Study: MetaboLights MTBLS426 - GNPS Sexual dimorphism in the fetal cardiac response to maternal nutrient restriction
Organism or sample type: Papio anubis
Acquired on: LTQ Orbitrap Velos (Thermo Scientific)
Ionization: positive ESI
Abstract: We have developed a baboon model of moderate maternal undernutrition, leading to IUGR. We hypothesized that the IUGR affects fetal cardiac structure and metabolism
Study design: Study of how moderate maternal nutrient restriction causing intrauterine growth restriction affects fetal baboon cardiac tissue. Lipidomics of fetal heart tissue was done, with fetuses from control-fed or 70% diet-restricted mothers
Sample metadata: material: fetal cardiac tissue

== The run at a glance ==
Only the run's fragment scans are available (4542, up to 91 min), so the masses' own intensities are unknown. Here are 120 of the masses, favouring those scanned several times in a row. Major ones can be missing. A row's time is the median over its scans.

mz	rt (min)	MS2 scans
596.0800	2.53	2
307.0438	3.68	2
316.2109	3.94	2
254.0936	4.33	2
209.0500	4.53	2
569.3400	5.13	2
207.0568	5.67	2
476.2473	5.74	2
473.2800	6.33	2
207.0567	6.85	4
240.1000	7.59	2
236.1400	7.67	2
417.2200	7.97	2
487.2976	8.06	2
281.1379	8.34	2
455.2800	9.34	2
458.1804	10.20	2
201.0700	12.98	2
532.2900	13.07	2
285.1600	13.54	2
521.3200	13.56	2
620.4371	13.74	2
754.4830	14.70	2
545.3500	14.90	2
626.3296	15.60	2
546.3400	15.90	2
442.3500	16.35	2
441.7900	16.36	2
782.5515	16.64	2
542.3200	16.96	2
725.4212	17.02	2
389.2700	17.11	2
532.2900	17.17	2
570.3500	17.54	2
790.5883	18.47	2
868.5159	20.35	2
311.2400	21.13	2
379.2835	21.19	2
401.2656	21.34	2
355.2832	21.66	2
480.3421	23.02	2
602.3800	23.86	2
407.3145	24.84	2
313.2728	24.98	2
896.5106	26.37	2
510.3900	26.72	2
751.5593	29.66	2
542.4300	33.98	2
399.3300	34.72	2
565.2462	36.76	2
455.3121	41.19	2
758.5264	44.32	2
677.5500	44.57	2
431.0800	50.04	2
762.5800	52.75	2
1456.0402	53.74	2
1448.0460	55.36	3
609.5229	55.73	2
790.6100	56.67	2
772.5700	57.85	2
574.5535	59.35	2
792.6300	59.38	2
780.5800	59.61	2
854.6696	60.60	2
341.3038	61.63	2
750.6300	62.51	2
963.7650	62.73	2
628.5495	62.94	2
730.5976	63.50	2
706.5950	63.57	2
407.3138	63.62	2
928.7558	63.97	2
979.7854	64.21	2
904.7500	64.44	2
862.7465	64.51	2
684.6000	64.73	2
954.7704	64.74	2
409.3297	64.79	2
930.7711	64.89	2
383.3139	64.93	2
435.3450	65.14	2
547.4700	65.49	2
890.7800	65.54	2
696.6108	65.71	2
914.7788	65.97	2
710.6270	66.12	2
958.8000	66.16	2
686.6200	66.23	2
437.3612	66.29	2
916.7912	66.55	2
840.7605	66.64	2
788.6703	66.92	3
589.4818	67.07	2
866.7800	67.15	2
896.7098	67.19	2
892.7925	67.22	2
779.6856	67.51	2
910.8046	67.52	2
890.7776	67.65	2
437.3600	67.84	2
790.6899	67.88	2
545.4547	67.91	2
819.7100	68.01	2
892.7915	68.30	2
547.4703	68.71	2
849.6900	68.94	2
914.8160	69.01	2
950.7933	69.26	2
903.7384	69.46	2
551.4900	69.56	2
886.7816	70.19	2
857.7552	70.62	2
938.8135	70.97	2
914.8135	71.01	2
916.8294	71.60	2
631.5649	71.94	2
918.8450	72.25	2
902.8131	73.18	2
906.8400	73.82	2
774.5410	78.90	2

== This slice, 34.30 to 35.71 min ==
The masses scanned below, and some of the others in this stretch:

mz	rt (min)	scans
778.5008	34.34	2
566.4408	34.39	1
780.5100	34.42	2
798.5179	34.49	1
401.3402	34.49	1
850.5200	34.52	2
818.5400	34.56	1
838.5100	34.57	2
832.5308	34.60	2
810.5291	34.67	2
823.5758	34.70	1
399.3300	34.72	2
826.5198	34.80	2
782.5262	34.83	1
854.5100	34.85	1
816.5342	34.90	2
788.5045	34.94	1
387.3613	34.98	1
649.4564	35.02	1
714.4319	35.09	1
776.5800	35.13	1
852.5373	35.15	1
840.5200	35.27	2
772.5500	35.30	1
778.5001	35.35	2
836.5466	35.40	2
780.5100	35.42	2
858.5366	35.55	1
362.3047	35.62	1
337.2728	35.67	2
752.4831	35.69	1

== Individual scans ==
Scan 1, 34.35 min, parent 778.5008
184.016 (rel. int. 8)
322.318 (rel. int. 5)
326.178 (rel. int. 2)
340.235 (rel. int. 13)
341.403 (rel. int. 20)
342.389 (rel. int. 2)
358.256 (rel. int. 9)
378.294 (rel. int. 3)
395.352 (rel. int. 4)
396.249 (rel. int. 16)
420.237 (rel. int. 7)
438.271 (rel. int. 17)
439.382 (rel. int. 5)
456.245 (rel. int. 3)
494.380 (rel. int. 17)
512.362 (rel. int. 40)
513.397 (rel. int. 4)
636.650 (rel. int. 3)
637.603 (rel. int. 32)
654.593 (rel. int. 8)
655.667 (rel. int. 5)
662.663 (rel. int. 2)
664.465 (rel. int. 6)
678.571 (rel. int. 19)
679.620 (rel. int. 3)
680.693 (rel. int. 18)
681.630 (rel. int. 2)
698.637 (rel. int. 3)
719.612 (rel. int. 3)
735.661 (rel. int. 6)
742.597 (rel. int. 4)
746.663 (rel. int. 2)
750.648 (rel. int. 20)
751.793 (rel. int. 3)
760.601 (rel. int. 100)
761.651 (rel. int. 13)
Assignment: Ion formula probably C43H73NO9P+. This scan alone may not settle the call. Some main peaks are unassigned, so the spectrum may be mixed.

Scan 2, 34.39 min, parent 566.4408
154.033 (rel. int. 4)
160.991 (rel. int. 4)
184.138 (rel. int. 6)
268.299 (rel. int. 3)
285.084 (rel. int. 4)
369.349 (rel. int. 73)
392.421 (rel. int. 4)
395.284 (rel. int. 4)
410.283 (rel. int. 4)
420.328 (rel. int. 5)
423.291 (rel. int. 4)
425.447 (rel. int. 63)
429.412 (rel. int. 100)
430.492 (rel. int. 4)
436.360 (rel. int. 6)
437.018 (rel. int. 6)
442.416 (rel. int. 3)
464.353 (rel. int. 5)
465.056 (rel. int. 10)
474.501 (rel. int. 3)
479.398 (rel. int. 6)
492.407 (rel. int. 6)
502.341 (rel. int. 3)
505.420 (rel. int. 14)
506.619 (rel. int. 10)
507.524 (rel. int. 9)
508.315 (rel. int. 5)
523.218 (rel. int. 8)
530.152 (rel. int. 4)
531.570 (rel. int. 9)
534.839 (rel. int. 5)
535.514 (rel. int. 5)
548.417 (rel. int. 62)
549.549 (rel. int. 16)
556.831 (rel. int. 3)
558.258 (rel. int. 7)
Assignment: Ion formula probably C33H60NO6+.

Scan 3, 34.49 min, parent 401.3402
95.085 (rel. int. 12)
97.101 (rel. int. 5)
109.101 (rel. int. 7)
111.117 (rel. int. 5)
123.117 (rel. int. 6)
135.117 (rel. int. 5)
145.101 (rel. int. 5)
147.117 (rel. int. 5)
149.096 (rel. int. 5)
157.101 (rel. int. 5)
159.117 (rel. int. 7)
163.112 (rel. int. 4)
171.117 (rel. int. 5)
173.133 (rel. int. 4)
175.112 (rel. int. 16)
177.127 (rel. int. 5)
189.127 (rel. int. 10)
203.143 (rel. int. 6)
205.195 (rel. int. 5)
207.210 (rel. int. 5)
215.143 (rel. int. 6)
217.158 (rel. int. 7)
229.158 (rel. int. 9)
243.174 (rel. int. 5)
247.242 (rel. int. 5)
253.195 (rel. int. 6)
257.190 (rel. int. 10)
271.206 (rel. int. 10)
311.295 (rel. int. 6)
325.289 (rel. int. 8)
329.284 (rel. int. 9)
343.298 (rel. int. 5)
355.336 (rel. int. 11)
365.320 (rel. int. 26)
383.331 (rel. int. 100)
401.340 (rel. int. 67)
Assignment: Ion formula C27H45O2+; adduct and structure open.
Assigned peaks: 401.340 C27H45O2+ (precursor) | 383.331 C27H43O+ | 365.320 C27H41+ | 355.336 C26H43+ | 343.298 C24H39O+ | 329.284 C23H37O+ | 325.289 C24H37+ | 311.295 C20H39O2+ | 271.206 C19H27O+ | 257.190 C18H25O+ | 247.242 C18H31+ | 243.174 C17H23O+ | 229.158 C16H21O+ | 217.158 C15H21O+ | 215.143 C15H19O+ | 207.210 C15H27+ | 205.195 C15H25+ | 203.143 C14H19O+ | 189.127 C13H17O+ | 177.127 C12H17O+ | 175.112 C12H15O+ | 173.133 C13H17+ | 171.117 C13H15+ | 163.112 C11H15O+ | 159.117 C12H15+ | 157.101 C12H13+ | 149.096 C10H13O+ | 147.117 C11H15+ | 145.101 C11H13+ | 135.117 C10H15+ | 123.117 C9H15+ | 111.117 C8H15+ | 109.101 C8H13+ | 97.101 C7H13+ | 95.085 C7H11+

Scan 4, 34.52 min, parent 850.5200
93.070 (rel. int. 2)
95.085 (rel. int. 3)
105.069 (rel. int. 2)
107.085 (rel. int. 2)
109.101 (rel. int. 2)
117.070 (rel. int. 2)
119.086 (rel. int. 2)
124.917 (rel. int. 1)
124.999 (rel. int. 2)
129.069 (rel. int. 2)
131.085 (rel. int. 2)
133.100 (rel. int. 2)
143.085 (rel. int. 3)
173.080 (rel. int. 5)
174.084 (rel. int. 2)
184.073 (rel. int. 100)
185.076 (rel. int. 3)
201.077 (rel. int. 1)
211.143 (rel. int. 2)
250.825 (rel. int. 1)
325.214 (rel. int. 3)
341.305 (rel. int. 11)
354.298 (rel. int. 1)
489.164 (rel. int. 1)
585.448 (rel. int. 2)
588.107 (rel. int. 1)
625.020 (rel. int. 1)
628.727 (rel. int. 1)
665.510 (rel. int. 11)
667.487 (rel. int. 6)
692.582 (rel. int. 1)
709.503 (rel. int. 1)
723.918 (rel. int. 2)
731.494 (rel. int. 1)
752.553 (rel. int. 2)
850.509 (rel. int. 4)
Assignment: Ion formula probably C46H77NO11P+.
Assigned peaks: 341.305 C21H41O3+ | 184.073 C5H15NO4P+ | 173.080 C8H13O4+

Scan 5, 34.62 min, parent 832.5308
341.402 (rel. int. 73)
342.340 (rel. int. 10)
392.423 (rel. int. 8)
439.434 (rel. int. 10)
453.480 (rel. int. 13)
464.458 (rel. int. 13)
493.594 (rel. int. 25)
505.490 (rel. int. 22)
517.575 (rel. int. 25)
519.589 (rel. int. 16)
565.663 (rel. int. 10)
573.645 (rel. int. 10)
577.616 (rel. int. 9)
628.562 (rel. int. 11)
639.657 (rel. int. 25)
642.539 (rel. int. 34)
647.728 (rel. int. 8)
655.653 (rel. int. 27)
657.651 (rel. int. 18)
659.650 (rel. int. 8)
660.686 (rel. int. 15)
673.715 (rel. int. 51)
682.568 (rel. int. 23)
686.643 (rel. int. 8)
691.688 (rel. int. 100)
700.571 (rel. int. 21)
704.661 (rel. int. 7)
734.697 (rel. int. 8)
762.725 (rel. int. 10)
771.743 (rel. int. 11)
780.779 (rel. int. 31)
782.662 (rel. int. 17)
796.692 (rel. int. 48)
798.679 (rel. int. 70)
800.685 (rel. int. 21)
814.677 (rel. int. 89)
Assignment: Ion formula probably C43H79NO12P+. This scan alone may not settle the call. Some main peaks are unassigned, so the spectrum may be mixed.

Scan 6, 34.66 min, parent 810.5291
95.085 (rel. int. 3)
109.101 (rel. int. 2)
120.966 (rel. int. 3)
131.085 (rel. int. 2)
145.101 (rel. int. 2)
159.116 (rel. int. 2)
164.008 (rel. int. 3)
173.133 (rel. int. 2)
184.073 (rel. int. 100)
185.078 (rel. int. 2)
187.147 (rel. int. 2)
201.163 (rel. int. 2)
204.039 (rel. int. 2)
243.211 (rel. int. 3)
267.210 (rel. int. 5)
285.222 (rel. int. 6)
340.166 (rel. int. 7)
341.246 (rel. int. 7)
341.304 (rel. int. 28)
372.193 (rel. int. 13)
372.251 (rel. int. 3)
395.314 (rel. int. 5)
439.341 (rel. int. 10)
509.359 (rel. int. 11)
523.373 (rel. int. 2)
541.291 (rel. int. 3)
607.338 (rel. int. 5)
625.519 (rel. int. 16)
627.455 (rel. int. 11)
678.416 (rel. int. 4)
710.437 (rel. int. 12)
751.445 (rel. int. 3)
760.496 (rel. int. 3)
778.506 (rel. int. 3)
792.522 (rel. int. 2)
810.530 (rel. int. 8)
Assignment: Tentatively the lipid PS 38:5 (C44H76NO10P, [M+H]+).
Assigned peaks: 810.530 C44H77NO10P+ (precursor) | 710.437 C38H65NO9P+ | 607.338 C33H52O8P+ | 439.341 C26H47O5+ | 395.314 C24H43O4+ | 372.193 C18H31NO5P+ | 341.304 C21H41O3+ | 340.166 C17H27NO4P+ | 285.222 C20H29O+ | 267.210 C20H27+ | 184.073 C5H15NO4P+

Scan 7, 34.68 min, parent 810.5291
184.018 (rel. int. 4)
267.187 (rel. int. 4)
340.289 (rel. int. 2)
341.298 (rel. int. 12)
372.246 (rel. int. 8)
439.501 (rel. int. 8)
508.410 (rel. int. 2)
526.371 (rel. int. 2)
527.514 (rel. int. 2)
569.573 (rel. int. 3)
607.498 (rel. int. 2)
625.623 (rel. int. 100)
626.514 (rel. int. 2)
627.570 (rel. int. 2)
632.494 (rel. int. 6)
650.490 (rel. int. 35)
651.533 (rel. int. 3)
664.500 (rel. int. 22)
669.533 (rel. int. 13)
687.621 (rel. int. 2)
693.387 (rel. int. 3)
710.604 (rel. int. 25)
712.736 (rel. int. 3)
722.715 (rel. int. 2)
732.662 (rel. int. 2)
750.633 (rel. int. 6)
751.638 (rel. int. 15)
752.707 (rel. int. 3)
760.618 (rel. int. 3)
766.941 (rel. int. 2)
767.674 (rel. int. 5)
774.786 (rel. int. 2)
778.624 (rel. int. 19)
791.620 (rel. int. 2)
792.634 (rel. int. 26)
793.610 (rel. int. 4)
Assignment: Ion formula probably C44H77NO10P+. This scan alone may not settle the call. Some main peaks are unassigned, so the spectrum may be mixed.

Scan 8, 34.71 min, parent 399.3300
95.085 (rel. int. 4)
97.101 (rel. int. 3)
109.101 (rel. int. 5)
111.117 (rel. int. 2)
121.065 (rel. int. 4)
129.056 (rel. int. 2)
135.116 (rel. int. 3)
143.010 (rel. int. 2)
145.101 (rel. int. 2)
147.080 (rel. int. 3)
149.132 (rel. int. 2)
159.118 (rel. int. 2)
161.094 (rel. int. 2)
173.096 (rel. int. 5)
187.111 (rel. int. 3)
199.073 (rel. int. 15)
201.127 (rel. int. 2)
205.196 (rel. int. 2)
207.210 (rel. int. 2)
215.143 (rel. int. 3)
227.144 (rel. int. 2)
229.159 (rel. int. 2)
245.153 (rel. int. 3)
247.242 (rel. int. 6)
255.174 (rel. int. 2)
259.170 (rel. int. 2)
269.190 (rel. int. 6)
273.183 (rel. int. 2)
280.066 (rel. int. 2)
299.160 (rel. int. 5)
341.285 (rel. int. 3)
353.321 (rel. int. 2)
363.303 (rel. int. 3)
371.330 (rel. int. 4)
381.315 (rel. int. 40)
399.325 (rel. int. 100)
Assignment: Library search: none. No confident formula. Fragments with one fitting formula: 149.132 C11H17+, 135.116 C10H15+, 121.065 C8H9O+, 109.101 C8H13+, 97.101 C7H13+, 95.085 C7H11+.

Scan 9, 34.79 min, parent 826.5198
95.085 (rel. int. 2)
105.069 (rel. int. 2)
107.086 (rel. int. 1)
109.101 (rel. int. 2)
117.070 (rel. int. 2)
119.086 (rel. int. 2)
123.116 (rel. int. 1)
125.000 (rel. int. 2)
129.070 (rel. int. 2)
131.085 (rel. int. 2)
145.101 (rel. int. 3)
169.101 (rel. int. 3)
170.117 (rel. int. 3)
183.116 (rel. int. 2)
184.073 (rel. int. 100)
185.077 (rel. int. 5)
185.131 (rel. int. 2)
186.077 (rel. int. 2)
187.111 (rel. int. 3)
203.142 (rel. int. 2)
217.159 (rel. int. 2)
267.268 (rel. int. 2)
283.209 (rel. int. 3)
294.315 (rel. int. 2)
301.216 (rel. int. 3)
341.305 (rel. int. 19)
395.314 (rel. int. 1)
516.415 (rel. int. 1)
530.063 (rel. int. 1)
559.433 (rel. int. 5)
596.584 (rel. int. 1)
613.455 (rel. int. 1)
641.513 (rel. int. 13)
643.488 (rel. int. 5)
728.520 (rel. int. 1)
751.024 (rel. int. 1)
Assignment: Likely formula C44H76NO11P ([M+H]+, ion C44H77NO11P+). Class: Glycerophospholipids.
Assigned peaks: 559.433 C35H59O5+ | 341.305 C21H41O3+ | 184.073 C5H15NO4P+

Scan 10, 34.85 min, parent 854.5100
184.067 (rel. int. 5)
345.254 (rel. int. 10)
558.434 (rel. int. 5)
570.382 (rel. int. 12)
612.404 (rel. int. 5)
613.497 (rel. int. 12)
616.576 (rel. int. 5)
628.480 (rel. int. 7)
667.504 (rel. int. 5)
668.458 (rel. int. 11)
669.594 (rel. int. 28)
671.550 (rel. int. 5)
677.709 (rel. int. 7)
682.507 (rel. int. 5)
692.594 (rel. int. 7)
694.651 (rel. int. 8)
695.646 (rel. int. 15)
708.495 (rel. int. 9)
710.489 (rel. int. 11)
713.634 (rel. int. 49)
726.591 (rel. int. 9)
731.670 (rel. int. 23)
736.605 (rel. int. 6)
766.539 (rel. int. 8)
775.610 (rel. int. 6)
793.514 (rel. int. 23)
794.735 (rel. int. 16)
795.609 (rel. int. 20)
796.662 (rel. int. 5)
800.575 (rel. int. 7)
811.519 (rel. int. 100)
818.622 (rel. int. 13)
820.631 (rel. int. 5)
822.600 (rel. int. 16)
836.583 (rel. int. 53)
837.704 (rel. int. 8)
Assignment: Ion formula probably C43H78NNaO12P+. This ion alone may not settle the call. Some main peaks are unassigned, so the spectrum may be mixed.

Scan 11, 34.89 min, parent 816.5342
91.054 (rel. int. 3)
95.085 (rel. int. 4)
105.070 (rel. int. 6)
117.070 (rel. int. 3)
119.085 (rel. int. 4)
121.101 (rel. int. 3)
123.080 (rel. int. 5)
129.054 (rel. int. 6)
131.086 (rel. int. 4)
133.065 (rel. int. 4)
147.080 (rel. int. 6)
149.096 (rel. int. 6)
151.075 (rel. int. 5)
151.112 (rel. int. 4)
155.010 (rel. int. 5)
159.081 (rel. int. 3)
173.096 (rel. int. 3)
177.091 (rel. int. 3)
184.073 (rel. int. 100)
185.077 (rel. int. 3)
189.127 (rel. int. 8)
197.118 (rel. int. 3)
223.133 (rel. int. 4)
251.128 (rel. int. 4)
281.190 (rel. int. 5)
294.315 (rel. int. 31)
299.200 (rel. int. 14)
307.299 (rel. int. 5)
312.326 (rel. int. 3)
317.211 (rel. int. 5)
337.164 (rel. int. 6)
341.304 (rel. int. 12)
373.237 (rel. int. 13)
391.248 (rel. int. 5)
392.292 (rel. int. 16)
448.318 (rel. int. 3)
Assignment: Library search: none. No confident formula. Fragments with one fitting formula: 149.096 C10H13O+, 123.080 C8H11O+, 105.070 C8H9+.

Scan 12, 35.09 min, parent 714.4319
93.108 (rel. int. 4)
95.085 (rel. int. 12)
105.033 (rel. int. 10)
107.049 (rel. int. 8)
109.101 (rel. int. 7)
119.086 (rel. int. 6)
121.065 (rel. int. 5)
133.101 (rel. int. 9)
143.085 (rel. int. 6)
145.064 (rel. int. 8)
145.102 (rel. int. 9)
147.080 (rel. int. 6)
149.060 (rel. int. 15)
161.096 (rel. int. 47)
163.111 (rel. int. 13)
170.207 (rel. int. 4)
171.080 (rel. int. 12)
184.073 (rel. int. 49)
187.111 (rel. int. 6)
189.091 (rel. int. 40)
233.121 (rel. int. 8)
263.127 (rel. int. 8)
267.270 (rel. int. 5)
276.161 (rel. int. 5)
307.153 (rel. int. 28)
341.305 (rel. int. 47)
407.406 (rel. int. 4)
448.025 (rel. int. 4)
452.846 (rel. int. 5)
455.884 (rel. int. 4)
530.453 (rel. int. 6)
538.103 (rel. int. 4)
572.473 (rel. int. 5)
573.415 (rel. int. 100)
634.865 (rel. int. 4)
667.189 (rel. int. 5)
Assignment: Ion formula probably C37H65NO10P+.
Assigned peaks: 573.415 C35H57O6+ | 341.305 C21H41O3+ | 307.153 C17H23O5+ | 263.127 C15H19O4+ | 189.091 C12H13O2+ | 187.111 C13H15O+ | 184.073 C5H15NO4P+ | 171.080 C12H11O+ | 163.111 C11H15O+ | 161.096 C11H13O+ | 149.060 C9H9O2+ | 147.080 C10H11O+ | 145.102 C11H13+ | 145.064 C10H9O+ | 143.085 C11H11+ | 133.101 C10H13+ | 121.065 C8H9O+ | 119.086 C9H11+ | 109.101 C8H13+ | 107.049 C7H7O+ | 105.033 C7H5O+ | 95.085 C7H11+

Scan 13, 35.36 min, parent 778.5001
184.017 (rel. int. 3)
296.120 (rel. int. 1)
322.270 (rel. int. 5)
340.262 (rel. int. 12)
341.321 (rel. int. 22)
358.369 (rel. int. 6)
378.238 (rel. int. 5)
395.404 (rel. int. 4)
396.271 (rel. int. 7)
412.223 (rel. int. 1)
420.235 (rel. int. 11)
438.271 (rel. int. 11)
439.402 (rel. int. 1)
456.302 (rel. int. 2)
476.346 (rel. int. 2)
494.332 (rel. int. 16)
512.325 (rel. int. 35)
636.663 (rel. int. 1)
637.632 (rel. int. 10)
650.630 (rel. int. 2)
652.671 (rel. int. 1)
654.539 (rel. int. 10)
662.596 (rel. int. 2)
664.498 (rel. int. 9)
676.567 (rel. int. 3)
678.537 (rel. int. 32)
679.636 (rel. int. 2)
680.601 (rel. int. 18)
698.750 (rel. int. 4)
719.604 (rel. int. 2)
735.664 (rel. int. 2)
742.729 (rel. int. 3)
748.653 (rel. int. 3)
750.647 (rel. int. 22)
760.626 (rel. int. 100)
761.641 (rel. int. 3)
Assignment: Ion formula probably C43H73NO9P+. This scan alone may not settle the call. Some main peaks are unassigned, so the spectrum may be mixed.

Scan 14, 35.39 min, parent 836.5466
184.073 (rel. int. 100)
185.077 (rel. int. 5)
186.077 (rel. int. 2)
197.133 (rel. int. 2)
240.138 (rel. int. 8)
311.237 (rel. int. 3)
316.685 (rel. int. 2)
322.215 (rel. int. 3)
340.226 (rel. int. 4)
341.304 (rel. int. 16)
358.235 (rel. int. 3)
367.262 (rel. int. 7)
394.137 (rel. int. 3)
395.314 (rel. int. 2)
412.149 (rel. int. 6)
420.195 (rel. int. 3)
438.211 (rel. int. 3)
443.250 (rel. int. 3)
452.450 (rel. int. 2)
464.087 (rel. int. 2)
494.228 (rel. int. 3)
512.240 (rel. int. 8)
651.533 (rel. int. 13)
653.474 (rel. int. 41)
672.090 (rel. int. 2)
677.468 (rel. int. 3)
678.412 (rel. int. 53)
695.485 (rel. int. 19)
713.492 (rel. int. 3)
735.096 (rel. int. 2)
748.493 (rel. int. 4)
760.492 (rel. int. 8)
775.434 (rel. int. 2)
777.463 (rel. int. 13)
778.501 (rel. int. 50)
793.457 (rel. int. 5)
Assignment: Ion formula probably C46H79NO10P+. This ion alone may not settle the call.
Assigned peaks: 778.501 C43H73NO9P+ | 760.492 C43H71NO8P+ | 678.412 C37H61NO8P+ | 512.240 C25H39NO8P+ | 341.304 C21H41O3+ | 240.138 C16H18NO+ | 184.073 C5H15NO4P+

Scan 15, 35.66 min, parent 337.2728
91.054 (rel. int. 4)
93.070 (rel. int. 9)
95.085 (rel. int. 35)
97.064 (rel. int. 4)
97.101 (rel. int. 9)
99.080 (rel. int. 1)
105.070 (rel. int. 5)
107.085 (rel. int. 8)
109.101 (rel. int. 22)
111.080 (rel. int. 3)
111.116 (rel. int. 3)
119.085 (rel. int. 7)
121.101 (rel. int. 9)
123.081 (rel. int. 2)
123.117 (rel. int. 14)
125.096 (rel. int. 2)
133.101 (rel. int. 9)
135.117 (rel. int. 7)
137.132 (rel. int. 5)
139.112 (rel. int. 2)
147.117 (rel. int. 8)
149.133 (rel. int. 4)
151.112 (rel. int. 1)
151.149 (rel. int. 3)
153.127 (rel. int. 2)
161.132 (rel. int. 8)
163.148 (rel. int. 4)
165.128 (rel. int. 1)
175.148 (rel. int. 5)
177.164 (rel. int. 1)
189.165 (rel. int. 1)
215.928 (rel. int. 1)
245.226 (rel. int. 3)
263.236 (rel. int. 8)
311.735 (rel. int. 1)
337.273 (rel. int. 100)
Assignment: Likely the lipid MG 18:2 (C21H38O4, [M+H-H2O]+).
Assigned peaks: 337.273 C21H37O3+ (precursor) | 263.236 C18H31O+ | 245.226 C18H29+ | 175.148 C13H19+ | 163.148 C12H19+ | 161.132 C12H17+ | 153.127 C10H17O+ | 151.149 C11H19+ | 149.133 C11H17+ | 147.117 C11H15+ | 139.112 C9H15O+ | 137.132 C10H17+ | 135.117 C10H15+ | 133.101 C10H13+ | 125.096 C8H13O+ | 123.117 C9H15+ | 123.081 C8H11O+ | 121.101 C9H13+ | 119.085 C9H11+ | 111.116 C8H15+ | 111.080 C7H11O+ | 109.101 C8H13+ | 107.085 C8H11+ | 105.070 C8H9+ | 97.101 C7H13+ | 97.064 C6H9O+ | 95.085 C7H11+ | 93.070 C7H9+ | 91.054 C7H7+

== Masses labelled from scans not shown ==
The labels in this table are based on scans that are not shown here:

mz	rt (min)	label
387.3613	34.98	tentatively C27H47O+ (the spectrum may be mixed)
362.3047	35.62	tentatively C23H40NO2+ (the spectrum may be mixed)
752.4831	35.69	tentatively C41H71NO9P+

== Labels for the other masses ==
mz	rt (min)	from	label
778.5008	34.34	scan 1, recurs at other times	tentatively C43H73NO9P+ (the spectrum may be mixed) (perhaps background, or a peak's tail)
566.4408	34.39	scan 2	tentatively C33H60NO6+
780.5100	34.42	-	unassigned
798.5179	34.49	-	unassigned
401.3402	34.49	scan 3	C27H45O2+
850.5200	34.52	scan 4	tentatively C46H77NO11P+
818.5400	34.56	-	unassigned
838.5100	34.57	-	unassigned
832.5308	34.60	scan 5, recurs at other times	tentatively C43H79NO12P+ (the spectrum may be mixed) (perhaps background, or a peak's tail)
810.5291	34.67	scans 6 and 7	tentatively PS 38:5, C44H76NO10P [M+H]+
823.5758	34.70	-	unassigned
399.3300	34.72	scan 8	unassigned
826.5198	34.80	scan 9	probably C44H76NO11P [M+H]+
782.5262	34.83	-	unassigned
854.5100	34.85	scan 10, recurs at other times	tentatively C43H78NNaO12P+ (the spectrum may be mixed) (perhaps background, or a peak's tail)
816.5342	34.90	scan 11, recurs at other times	unassigned (perhaps background, or a peak's tail)
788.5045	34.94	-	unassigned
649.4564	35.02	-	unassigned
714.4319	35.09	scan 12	tentatively C37H65NO10P+
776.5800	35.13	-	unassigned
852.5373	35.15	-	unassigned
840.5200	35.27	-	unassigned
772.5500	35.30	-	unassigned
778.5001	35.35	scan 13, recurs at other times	tentatively C43H73NO9P+ (the spectrum may be mixed) (perhaps background, or a peak's tail)
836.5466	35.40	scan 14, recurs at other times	tentatively C46H79NO10P+ (perhaps background, or a peak's tail)
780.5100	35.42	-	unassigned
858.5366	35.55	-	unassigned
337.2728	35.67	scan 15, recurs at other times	likely MG 18:2, C21H38O4 [M+H-H2O]+ (perhaps background, or a peak's tail)